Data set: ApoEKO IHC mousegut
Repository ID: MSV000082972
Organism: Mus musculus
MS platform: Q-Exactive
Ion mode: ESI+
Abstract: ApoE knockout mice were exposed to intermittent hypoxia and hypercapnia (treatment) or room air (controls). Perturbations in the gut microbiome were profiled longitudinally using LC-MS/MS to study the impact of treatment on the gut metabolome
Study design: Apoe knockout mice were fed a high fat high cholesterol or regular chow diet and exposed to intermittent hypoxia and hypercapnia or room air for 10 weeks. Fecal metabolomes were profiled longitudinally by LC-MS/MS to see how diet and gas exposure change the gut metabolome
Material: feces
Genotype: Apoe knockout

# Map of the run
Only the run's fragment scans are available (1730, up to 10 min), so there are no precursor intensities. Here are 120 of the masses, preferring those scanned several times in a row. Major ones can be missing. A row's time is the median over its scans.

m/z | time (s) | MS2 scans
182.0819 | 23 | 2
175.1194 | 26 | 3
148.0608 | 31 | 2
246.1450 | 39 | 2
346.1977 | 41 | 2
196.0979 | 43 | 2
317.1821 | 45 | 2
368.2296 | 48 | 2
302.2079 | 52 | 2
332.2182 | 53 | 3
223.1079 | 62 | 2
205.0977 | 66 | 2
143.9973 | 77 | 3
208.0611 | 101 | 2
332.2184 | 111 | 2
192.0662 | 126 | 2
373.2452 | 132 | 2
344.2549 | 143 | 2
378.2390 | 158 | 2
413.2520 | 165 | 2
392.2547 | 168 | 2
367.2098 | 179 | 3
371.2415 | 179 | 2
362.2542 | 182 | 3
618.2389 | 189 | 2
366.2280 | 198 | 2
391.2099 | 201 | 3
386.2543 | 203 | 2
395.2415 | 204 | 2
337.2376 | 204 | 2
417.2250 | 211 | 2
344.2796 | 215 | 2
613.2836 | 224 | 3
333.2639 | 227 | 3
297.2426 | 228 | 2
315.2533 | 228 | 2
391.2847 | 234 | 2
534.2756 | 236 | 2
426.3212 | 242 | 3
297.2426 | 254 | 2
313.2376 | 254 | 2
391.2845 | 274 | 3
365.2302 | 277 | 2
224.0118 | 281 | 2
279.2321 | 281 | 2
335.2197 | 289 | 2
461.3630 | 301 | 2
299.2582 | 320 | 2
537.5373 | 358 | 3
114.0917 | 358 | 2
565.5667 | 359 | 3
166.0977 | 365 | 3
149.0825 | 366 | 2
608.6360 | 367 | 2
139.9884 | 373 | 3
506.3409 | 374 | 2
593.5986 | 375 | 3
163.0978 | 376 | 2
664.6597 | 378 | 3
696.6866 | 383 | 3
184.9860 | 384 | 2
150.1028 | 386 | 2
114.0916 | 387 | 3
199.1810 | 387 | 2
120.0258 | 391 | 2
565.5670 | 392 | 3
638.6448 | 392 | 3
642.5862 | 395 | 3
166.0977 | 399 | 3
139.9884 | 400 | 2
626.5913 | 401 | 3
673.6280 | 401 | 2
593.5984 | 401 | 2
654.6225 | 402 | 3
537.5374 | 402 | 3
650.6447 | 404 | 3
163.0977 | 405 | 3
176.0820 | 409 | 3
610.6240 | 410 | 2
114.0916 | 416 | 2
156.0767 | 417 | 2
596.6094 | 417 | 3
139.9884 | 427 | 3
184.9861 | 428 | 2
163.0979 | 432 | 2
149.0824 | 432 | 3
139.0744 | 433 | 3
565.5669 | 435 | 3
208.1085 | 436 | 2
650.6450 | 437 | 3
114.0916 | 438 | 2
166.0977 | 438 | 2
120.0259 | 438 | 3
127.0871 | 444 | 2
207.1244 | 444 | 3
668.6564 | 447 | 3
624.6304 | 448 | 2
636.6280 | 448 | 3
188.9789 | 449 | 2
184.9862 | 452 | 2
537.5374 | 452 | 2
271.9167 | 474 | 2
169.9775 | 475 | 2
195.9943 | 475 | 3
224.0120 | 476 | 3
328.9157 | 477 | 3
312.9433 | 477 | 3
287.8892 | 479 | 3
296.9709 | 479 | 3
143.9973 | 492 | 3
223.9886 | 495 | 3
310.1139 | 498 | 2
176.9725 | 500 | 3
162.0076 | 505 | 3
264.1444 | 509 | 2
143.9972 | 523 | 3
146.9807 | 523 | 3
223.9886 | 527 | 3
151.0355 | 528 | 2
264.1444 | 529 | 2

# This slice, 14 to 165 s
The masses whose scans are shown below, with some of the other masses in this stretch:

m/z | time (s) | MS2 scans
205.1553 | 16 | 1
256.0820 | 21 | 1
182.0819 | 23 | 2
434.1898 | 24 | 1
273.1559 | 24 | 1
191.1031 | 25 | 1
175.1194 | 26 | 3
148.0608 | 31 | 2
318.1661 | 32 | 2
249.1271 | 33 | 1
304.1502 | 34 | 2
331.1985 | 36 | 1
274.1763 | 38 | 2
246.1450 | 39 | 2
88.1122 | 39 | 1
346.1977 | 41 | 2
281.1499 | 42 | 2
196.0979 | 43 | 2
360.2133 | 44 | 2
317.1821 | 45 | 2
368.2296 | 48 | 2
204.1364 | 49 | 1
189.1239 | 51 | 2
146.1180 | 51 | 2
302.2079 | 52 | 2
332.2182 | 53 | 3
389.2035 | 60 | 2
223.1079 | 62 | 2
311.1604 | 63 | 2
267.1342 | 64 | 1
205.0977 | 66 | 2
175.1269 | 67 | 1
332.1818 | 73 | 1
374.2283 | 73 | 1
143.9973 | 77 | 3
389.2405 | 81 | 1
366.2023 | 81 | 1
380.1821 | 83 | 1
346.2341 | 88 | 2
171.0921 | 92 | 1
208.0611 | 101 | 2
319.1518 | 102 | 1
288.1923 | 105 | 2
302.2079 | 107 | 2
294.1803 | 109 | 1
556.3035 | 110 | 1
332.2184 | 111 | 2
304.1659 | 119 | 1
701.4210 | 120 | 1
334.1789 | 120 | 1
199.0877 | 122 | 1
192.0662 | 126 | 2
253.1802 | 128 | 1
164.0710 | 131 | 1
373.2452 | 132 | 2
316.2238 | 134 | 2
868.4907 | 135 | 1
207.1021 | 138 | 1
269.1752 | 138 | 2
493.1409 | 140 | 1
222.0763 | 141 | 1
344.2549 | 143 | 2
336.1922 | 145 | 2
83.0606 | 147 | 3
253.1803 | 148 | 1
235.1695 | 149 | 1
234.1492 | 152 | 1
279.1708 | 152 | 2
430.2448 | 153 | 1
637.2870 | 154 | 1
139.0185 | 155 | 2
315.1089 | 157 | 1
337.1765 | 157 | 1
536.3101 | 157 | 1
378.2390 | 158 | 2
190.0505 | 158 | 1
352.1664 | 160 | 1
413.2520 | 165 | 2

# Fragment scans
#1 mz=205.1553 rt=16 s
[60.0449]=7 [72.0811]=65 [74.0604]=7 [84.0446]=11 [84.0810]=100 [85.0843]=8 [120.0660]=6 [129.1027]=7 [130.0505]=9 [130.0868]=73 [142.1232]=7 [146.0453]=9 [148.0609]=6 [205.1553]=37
C9H21N2O3+; most likely C9H20N2O3 as [M+H]+. No structure assigned. Likely class: Carboxylic acids and derivatives.
Fragment ions: 205.1553 = C9H21N2O3+ precursor; 142.1232 = C8H16NO+ loss of CH5NO2; 130.0868 = C6H12NO2+ loss of C3H9NO; 129.1027 = C6H13N2O+ loss of C3H8O2; 120.0660 = C4H10NO3+ loss of C5H11N; 84.0810 = C5H10N+; 84.0446 = C4H6NO+; 74.0604 = C3H8NO+; 72.0811 = C4H10N+; 60.0449 = C2H6NO+
Candidates for C9H20N2O3 [M+H]+, with the chance of each: 20% CC(CO)NC(CCCCN)C(=O)O; 7% 6-amino-2-(2-hydroxypropylamino)hexanoic acid, CC(O)CNC(CCCCN)C(=O)O; 5% 2-amino-6-(1-hydroxypropan-2-ylamino)hexanoic acid, CC(CO)NCCCCC(N)C(=O)O; 68% not listed

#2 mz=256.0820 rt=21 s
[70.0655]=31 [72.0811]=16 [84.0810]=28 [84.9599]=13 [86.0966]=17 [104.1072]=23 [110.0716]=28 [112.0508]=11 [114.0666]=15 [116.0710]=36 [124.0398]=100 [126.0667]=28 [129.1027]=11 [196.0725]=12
Mass differences fit C5H8O4 to 124.0398. Fragments with one fitting formula: 126.0667 C5H8N3O+, 124.0398 C6H6NO2+, 116.0710 C5H10NO2+, 114.0666 C4H8N3O+, 112.0508 C4H6N3O+, 110.0716 C5H8N3+, 86.0966 C5H12N+, 84.0810 C5H10N+, 72.0811 C4H10N+, 70.0655 C4H8N+. Possible markers: 110.0716 (histidine immonium), 86.0966 (leucine or isoleucine immonium), 84.0810 (lysine or pipecolate immonium). Formula candidates: C11H14NO6+, score 0.46. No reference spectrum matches.

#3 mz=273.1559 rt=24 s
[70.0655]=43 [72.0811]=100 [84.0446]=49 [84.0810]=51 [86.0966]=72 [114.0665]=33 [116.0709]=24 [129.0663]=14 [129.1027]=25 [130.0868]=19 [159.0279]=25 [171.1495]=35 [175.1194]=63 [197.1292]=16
Best ion formula, uncertain: C11H21N4O4+.
Fragment ions: 197.1292 = C10H17N2O2+ loss of CH4N2O2; 175.1194 = C6H15N4O2+ loss of C5H6O2; 171.1495 = C9H19N2O+; 159.0279 = C4H5N3O4+•; 130.0868 = C6H12NO2+; 129.1027 = C6H13N2O+; 129.0663 = C5H9N2O2+; 116.0709 = C5H10NO2+; 114.0665 = C4H8N3O+; 86.0966 = C5H12N+; 84.0810 = C5H10N+; 84.0446 = C4H6NO+; 72.0811 = C4H10N+; 70.0655 = C4H8N+

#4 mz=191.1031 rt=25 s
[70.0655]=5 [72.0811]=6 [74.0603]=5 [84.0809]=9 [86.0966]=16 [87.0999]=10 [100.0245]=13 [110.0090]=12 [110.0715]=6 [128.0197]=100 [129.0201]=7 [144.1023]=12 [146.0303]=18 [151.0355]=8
Best ion formula, uncertain: C7H15N2O4+. Some main peaks are unassigned, so the spectrum may be mixed.

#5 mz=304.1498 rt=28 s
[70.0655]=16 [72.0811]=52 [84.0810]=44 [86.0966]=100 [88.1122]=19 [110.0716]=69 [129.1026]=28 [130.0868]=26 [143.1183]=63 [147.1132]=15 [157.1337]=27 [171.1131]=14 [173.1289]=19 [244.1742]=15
C12H22N3O6+; most likely C12H21N3O6 as [M+H]+. No structure assigned.
Fragment ions: 173.1289 = C8H17N2O2+; 171.1131 = C8H15N2O2+; 157.1337 = C8H17N2O+; 147.1132 = C6H15N2O2+; 143.1183 = C7H15N2O+; 130.0868 = C6H12NO2+; 129.1026 = C6H13N2O+; 110.0716 = C5H8N3+; 88.1122 = C5H14N+; 86.0966 = C5H12N+; 84.0810 = C5H10N+; 72.0811 = C4H10N+; 70.0655 = C4H8N+

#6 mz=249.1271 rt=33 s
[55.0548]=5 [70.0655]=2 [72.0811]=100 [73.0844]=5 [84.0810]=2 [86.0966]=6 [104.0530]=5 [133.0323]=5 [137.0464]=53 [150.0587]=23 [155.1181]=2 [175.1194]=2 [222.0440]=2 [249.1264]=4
[M+H]+ of C10H20N2O3S; probably CSCCC(NC(=O)C(N)C(C)C)C(=O)O or a near isomer. Likely class: Carboxylic acids and derivatives.
Fragment ions: 249.1264 = C10H21N2O3S+ precursor; 150.0587 = C5H12NO2S+ loss of C5H9NO; 133.0323 = C5H9O2S+; 104.0530 = C4H10NS+; 86.0966 = C5H12N+; 72.0811 = C4H10N+; 55.0548 = C4H7+

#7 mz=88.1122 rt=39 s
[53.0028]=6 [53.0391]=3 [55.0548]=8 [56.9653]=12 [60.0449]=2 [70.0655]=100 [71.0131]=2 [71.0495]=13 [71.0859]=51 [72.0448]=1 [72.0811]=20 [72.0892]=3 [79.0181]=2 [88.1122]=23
Best ion formula, uncertain: C5H14N+. The call may need more than this one scan.

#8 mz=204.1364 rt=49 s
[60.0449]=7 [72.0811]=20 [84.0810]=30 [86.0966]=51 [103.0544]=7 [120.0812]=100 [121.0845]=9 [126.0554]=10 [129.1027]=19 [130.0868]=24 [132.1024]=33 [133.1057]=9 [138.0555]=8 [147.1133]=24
Fragments with one fitting formula: 147.1133 C6H15N2O2+, 132.1024 C6H14NO2+, 130.0868 C6H12NO2+, 129.1027 C6H13N2O+, 86.0966 C5H12N+, 84.0810 C5H10N+, 72.0811 C4H10N+, 60.0449 C2H6NO+. Possible markers: 86.0966 (leucine or isoleucine immonium), 84.0810 (lysine or pipecolate immonium). Formula: undetermined. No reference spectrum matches.

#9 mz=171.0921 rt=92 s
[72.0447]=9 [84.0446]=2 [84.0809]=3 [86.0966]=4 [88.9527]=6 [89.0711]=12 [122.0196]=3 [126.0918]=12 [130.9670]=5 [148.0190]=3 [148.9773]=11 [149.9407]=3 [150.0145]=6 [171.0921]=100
Formula: undetermined. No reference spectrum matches.

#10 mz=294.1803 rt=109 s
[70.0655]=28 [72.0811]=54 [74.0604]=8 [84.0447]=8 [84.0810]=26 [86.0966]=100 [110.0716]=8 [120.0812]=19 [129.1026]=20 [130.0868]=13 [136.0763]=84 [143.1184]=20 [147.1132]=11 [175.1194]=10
C15H24N3O3+; most likely C15H23N3O3 as [M+H]+. No structure assigned.
Fragment ions: 147.1132 = C6H15N2O2+; 143.1184 = C7H15N2O+; 136.0763 = C8H10NO+; 130.0868 = C6H12NO2+; 129.1026 = C6H13N2O+; 120.0812 = C8H10N+; 110.0716 = C5H8N3+; 86.0966 = C5H12N+; 84.0810 = C5H10N+; 84.0447 = C4H6NO+; 74.0604 = C3H8NO+; 72.0811 = C4H10N+; 70.0655 = C4H8N+

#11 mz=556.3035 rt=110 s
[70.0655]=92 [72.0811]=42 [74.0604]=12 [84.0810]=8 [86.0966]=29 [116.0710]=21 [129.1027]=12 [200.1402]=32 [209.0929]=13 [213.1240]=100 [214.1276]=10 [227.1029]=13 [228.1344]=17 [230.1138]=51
Fragments with one fitting formula: 129.1027 C6H13N2O+, 116.0710 C5H10NO2+, 86.0966 C5H12N+, 84.0810 C5H10N+, 74.0604 C3H8NO+, 72.0811 C4H10N+, 70.0655 C4H8N+. Possible markers: 86.0966 (leucine or isoleucine immonium), 70.0655 (proline immonium). Formula: undetermined. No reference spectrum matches.

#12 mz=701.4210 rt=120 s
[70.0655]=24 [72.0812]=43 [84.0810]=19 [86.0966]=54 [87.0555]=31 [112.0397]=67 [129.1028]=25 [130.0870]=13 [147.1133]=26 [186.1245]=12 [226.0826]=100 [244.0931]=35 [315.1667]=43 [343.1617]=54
Fragments with one fitting formula: 147.1133 C6H15N2O2+, 130.0870 C6H12NO2+, 129.1028 C6H13N2O+, 112.0397 C5H6NO2+, 87.0555 C3H7N2O+, 86.0966 C5H12N+, 84.0810 C5H10N+, 72.0812 C4H10N+, 70.0655 C4H8N+. Possible markers: 84.0810 (lysine or pipecolate immonium), 70.0655 (proline immonium). Formula: undetermined. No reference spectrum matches.

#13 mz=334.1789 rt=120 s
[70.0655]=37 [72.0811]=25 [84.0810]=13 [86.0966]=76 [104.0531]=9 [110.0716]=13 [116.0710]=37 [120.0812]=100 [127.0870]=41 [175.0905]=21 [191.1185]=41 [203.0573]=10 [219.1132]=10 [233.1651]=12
Best ion formula, uncertain: C14H28N3O4S+.
Fragment ions: 233.1651 = C14H21N2O+; 219.1132 = C12H15N2O2+; 191.1185 = C11H15N2O+; 175.0905 = C7H15N2OS+; 127.0870 = C6H11N2O+; 120.0812 = C8H10N+; 116.0710 = C5H10NO2+; 110.0716 = C5H8N3+; 104.0531 = C4H10NS+; 86.0966 = C5H12N+; 84.0810 = C5H10N+; 72.0811 = C4H10N+; 70.0655 = C4H8N+
Candidates for C14H27N3O4S [M+H]+, with the chance of each: 41% Ala-Met-Ile, CCC(C)C(NC(=O)C(CCSC)NC(=O)C(C)N)C(=O)O; 59% not listed

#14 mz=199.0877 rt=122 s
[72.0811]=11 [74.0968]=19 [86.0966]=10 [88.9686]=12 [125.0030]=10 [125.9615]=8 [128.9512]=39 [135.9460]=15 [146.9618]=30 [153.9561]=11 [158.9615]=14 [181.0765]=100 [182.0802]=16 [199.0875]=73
C12H11N2O+; most likely C12H10N2O as [M+H]+. No structure assigned.

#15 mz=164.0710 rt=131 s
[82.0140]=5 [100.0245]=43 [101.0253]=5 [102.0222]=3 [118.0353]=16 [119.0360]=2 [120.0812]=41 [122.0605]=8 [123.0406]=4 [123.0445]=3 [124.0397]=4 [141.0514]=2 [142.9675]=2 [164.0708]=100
Ion formula C9H10NO2+; adduct and structure open.

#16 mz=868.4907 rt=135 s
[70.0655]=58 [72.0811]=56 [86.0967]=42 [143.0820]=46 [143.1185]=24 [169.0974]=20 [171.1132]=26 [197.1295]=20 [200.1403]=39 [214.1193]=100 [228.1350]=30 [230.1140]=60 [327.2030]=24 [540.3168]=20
Fragments with one fitting formula: 171.1132 C8H15N2O2+, 143.1185 C7H15N2O+, 143.0820 C6H11N2O2+, 86.0967 C5H12N+, 72.0811 C4H10N+, 70.0655 C4H8N+. Possible markers: 86.0967 (leucine or isoleucine immonium), 70.0655 (proline immonium). Formula: undetermined. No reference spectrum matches.

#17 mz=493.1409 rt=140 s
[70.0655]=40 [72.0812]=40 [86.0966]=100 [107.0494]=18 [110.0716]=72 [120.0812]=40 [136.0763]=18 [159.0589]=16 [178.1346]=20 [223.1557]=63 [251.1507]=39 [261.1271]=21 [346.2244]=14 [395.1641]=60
C19H30N2O9PS+; most likely C19H29N2O9PS as [M+H]+. No structure assigned. Likely class: Carboxylic acids and derivatives. This scan alone may not settle the call.
Fragment ions: 395.1641 = C19H27N2O5S+ loss of H3PO4; 251.1507 = C11H23O6+; 159.0589 = C6H11N2OS+; 136.0763 = C8H10NO+; 120.0812 = C8H10N+; 107.0494 = C7H7O+; 86.0966 = C5H12N+; 72.0812 = C4H10N+; 70.0655 = C4H8N+
Candidates for C19H29N2O9PS [M+H]+, with the chance of each: 15% CC(C)(COP(=O)(O)O)C(O)C(=O)NCCC(=O)NCCSC(=O)Cc1ccc(O)cc1 (in silico); 85% not listed

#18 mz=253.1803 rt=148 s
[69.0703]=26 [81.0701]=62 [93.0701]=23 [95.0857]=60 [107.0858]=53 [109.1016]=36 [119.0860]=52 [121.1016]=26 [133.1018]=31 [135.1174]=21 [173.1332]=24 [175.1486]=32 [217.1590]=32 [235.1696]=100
Mass differences fit H2O to 235.1696, 2 H2O to 217.1590. Fragments with one fitting formula: 135.1174 C10H15+, 133.1018 C10H13+, 121.1016 C9H13+, 119.0860 C9H11+, 109.1016 C8H13+, 107.0858 C8H11+, 95.0857 C7H11+, 93.0701 C7H9+, 81.0701 C6H9+, 69.0703 C5H9+. Formula: undetermined. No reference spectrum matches.

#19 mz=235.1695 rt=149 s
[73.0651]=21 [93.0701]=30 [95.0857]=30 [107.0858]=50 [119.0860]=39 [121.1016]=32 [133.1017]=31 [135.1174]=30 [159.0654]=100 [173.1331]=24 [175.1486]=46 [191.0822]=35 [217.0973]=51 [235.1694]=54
Ion formula C15H23O2+; adduct and structure open.
Fragment ions: 235.1694 = C15H23O2+ precursor; 175.1486 = C13H19+ loss of C2H4O2; 173.1331 = C13H17+ loss of C2H6O2; 135.1174 = C10H15+; 133.1017 = C10H13+; 121.1016 = C9H13+; 119.0860 = C9H11+; 107.0858 = C8H11+; 95.0857 = C7H11+; 93.0701 = C7H9+; 73.0651 = C4H9O+

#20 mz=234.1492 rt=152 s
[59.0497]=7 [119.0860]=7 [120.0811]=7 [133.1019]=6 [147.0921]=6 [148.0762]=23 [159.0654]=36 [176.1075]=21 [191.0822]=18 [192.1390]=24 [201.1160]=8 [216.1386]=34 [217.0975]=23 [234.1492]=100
Ion formula C14H20NO2+; adduct and structure open. This scan alone may not settle the call.
Fragment ions: 234.1492 = C14H20NO2+ precursor; 216.1386 = C14H18NO+ loss of H2O; 201.1160 = C13H15NO+•; 192.1390 = C12H18NO+ loss of C2H2O; 176.1075 = C11H14NO+ loss of C3H6O; 148.0762 = C9H10NO+ loss of C5H10O; 133.1019 = C10H13+; 120.0811 = C8H10N+; 119.0860 = C9H11+; 59.0497 = C3H7O+

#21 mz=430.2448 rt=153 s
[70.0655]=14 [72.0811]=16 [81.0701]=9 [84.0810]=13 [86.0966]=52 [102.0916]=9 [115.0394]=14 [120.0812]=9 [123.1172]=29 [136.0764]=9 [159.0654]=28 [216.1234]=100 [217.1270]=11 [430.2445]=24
Best ion formula, uncertain: C21H36NO8+.
Fragment ions: 430.2445 = C21H36NO8+ precursor; 216.1234 = C10H18NO4+; 159.0654 = C7H11O4+; 136.0764 = C8H10NO+; 123.1172 = C9H15+; 120.0812 = C8H10N+; 115.0394 = C5H7O3+; 102.0916 = C5H12NO+; 86.0966 = C5H12N+; 84.0810 = C5H10N+; 81.0701 = C6H9+; 72.0811 = C4H10N+; 70.0655 = C4H8N+
Candidates for C21H35NO8 [M+H]+, with the chance of each: 14% CC1(C)CC(OC(=O)CCCC(=O)O)CC(C)(C)N1CCOC(=O)CCCC(=O)O (in silico); 86% not listed

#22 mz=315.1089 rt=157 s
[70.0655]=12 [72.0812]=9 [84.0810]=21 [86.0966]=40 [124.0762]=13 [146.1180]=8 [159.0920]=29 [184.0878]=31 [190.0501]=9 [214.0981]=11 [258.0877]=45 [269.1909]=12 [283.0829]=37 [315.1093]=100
Mass differences fit CH4O to 283.0829. Formula candidates: C15H15N4O4+, score 0.52. Top candidate: [M+H]+ of C15H14N4O4. Under C15H15N4O4+: assigned ions: 283.0829 C14H11N4O3+, 258.0877 C13H12N3O3+, 214.0981 C12H12N3O+, 190.0501 C10H8NO3+, 184.0878 C11H10N3+, 159.0920 C10H11N2+, 124.0762 C7H10NO+, 84.0810 C5H10N+, 70.0655 C4H8N+. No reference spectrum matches.

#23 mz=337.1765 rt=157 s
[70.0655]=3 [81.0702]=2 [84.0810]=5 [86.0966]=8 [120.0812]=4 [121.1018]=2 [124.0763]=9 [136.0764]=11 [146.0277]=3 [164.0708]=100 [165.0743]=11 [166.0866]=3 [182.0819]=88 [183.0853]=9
C17H25N2O5+; most likely C17H24N2O5 as [M+H]+. No structure assigned. This scan alone may not settle the call.
Fragment ions: 182.0819 = C9H12NO3+; 164.0708 = C9H10NO2+; 136.0764 = C8H10NO+; 124.0763 = C7H10NO+; 86.0966 = C5H12N+; 84.0810 = C5H10N+

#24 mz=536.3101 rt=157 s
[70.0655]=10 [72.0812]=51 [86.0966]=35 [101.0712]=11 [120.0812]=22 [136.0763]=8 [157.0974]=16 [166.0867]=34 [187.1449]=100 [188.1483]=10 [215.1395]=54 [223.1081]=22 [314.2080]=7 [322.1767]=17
C26H42N5O7+; most likely C26H41N5O7 as [M+H]+. No structure assigned.
Fragment ions: 322.1767 = C16H24N3O4+; 314.2080 = C15H28N3O4+; 223.1081 = C11H15N2O3+; 215.1395 = C10H19N2O3+; 187.1449 = C9H19N2O2+; 166.0867 = C9H12NO2+; 157.0974 = C7H13N2O2+; 136.0763 = C8H10NO+; 120.0812 = C8H10N+; 101.0712 = C4H9N2O+; 86.0966 = C5H12N+; 72.0812 = C4H10N+; 70.0655 = C4H8N+

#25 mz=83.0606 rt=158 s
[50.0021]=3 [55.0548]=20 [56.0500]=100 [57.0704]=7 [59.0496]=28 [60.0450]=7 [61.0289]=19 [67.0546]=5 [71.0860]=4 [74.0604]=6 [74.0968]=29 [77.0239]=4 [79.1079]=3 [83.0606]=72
Tentatively Fomepizole, Cc1cn[nH]c1 (C4H6N2, [M+H]+). Likely class: Azoles.
Fragment ions: 83.0606 = C4H7N2+ precursor; 56.0500 = C3H6N+ loss of HCN
Candidates for C4H6N2 [M+H]+, with the chance of each: 62% Fomepizole, Cc1cn[nH]c1; 6% 4-methylimidazole, Cc1cnc[nH]1; 32% not listed

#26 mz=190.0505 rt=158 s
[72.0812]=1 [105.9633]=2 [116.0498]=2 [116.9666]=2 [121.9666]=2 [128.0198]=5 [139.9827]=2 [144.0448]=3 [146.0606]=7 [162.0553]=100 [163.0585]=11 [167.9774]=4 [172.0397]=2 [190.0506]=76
Tentatively Kynurenic acid, O=C(O)c1cc(=O)c2ccccc2[nH]1 (C10H7NO3, [M+H]+). Likely class: Quinolines and derivatives.
Fragment ions: 190.0506 = C10H8NO3+ precursor; 162.0553 = C9H8NO2+ loss of CO; 146.0606 = C9H8NO+ loss of CO2
Candidates for C10H7NO3 [M+H]+, with the chance of each: 54% Kynurenic acid, O=C(O)c1cc(=O)c2ccccc2[nH]1; 5% 8-hydroxy-2-quinolinecarboxylic acid, O=C(O)c1ccc2cccc(O)c2n1; 41% not listed

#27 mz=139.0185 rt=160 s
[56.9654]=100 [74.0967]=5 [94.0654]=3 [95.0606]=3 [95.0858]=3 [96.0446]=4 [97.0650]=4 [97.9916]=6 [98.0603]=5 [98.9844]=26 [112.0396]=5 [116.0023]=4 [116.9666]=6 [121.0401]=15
Reads as inorganic or metal-containing ion. This scan alone may not settle the call.

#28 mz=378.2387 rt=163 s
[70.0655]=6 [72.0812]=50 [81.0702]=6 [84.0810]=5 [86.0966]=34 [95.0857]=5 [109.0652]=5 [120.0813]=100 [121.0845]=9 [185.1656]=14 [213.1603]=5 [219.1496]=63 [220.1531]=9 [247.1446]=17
[M+H]+ of C20H31N3O4; a weak lead is Phe-Leu-Val, CC(C)CC(NC(=O)C(N)Cc1ccccc1)C(=O)NC(C(=O)O)C(C)C or something close to it. Likely class: Polypeptides.
Fragment ions: 247.1446 = C14H19N2O2+; 219.1496 = C13H19N2O+; 213.1603 = C11H21N2O2+; 185.1656 = C10H21N2O+; 120.0813 = C8H10N+; 109.0652 = C7H9O+; 95.0857 = C7H11+; 86.0966 = C5H12N+; 84.0810 = C5H10N+; 81.0702 = C6H9+; 72.0812 = C4H10N+; 70.0655 = C4H8N+

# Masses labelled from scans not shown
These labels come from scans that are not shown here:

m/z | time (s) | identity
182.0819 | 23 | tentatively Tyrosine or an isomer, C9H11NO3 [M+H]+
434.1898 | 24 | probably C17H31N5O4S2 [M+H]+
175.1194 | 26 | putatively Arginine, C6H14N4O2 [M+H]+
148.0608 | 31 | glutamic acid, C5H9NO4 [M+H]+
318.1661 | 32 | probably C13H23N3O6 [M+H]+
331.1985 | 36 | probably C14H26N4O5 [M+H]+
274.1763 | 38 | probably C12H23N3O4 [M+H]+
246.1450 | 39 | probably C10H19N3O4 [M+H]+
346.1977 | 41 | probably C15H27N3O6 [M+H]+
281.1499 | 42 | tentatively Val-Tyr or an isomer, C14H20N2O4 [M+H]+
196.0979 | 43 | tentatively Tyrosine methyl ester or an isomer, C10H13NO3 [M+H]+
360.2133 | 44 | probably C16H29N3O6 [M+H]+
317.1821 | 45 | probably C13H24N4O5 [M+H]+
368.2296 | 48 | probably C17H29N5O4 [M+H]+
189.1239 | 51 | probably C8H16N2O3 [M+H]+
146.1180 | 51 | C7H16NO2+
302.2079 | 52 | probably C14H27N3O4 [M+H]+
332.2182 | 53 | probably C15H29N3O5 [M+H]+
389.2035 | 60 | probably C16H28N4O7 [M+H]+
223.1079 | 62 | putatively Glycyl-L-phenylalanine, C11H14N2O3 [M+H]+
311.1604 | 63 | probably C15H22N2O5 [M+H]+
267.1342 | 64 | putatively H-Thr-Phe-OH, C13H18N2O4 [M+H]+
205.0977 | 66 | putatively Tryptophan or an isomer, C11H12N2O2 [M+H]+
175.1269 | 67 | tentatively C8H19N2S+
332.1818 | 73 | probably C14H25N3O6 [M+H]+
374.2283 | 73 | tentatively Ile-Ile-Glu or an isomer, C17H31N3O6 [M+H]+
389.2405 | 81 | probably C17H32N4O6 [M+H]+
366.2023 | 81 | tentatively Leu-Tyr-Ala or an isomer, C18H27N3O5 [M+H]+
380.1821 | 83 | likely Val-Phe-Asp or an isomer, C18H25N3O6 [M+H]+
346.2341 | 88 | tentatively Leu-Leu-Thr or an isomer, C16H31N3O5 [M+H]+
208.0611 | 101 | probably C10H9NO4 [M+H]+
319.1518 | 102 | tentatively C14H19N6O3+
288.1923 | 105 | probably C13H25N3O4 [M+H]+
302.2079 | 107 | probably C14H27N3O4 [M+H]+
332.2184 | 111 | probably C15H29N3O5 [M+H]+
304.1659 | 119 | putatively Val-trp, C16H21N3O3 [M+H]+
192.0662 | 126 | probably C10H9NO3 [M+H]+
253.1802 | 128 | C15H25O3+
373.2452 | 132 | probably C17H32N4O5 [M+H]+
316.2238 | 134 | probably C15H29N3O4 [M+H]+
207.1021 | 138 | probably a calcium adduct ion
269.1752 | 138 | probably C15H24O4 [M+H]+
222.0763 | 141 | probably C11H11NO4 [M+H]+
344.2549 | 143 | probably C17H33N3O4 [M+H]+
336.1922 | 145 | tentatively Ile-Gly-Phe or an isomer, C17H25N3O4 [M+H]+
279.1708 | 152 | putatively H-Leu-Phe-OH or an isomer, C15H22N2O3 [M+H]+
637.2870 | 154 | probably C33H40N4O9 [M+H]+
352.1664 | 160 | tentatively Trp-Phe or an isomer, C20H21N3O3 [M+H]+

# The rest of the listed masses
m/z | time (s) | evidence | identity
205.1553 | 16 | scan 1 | probably C9H20N2O3 [M+H]+
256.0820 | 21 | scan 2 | not assigned
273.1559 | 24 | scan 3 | tentatively C11H21N4O4+
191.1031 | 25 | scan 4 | tentatively C7H15N2O4+ (the spectrum may be mixed)
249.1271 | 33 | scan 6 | likely CSCCC(NC(=O)C(N)C(C)C)C(=O)O or an isomer, C10H20N2O3S [M+H]+
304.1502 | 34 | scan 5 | probably C12H21N3O6 [M+H]+
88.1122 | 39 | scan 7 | tentatively C5H14N+
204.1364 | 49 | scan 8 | not assigned
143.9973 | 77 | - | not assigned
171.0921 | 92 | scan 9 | not assigned
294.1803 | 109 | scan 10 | probably C15H23N3O3 [M+H]+
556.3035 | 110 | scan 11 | not assigned
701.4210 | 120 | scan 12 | not assigned
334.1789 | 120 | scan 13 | tentatively C14H28N3O4S+
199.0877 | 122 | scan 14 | probably C12H10N2O [M+H]+
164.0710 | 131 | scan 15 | probably C9H10NO2+
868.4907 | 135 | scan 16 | not assigned
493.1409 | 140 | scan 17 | probably C19H29N2O9PS [M+H]+
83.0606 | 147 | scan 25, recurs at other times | tentatively Fomepizole, C4H6N2 [M+H]+ (perhaps background, or a peak's tail)
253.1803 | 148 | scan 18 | not assigned
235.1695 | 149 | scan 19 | C15H23O2+
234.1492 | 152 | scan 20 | probably C14H20NO2+
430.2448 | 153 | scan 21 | tentatively C21H36NO8+
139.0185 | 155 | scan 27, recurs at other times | probably an inorganic or metal-containing ion (perhaps background, or a peak's tail)
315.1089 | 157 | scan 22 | not assigned
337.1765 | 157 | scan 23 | probably C17H24N2O5 [M+H]+
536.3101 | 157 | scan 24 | probably C26H41N5O7 [M+H]+
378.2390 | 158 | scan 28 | tentatively Phe-Leu-Val or an isomer, C20H31N3O4 [M+H]+
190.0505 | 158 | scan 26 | tentatively Kynurenic acid, C10H7NO3 [M+H]+
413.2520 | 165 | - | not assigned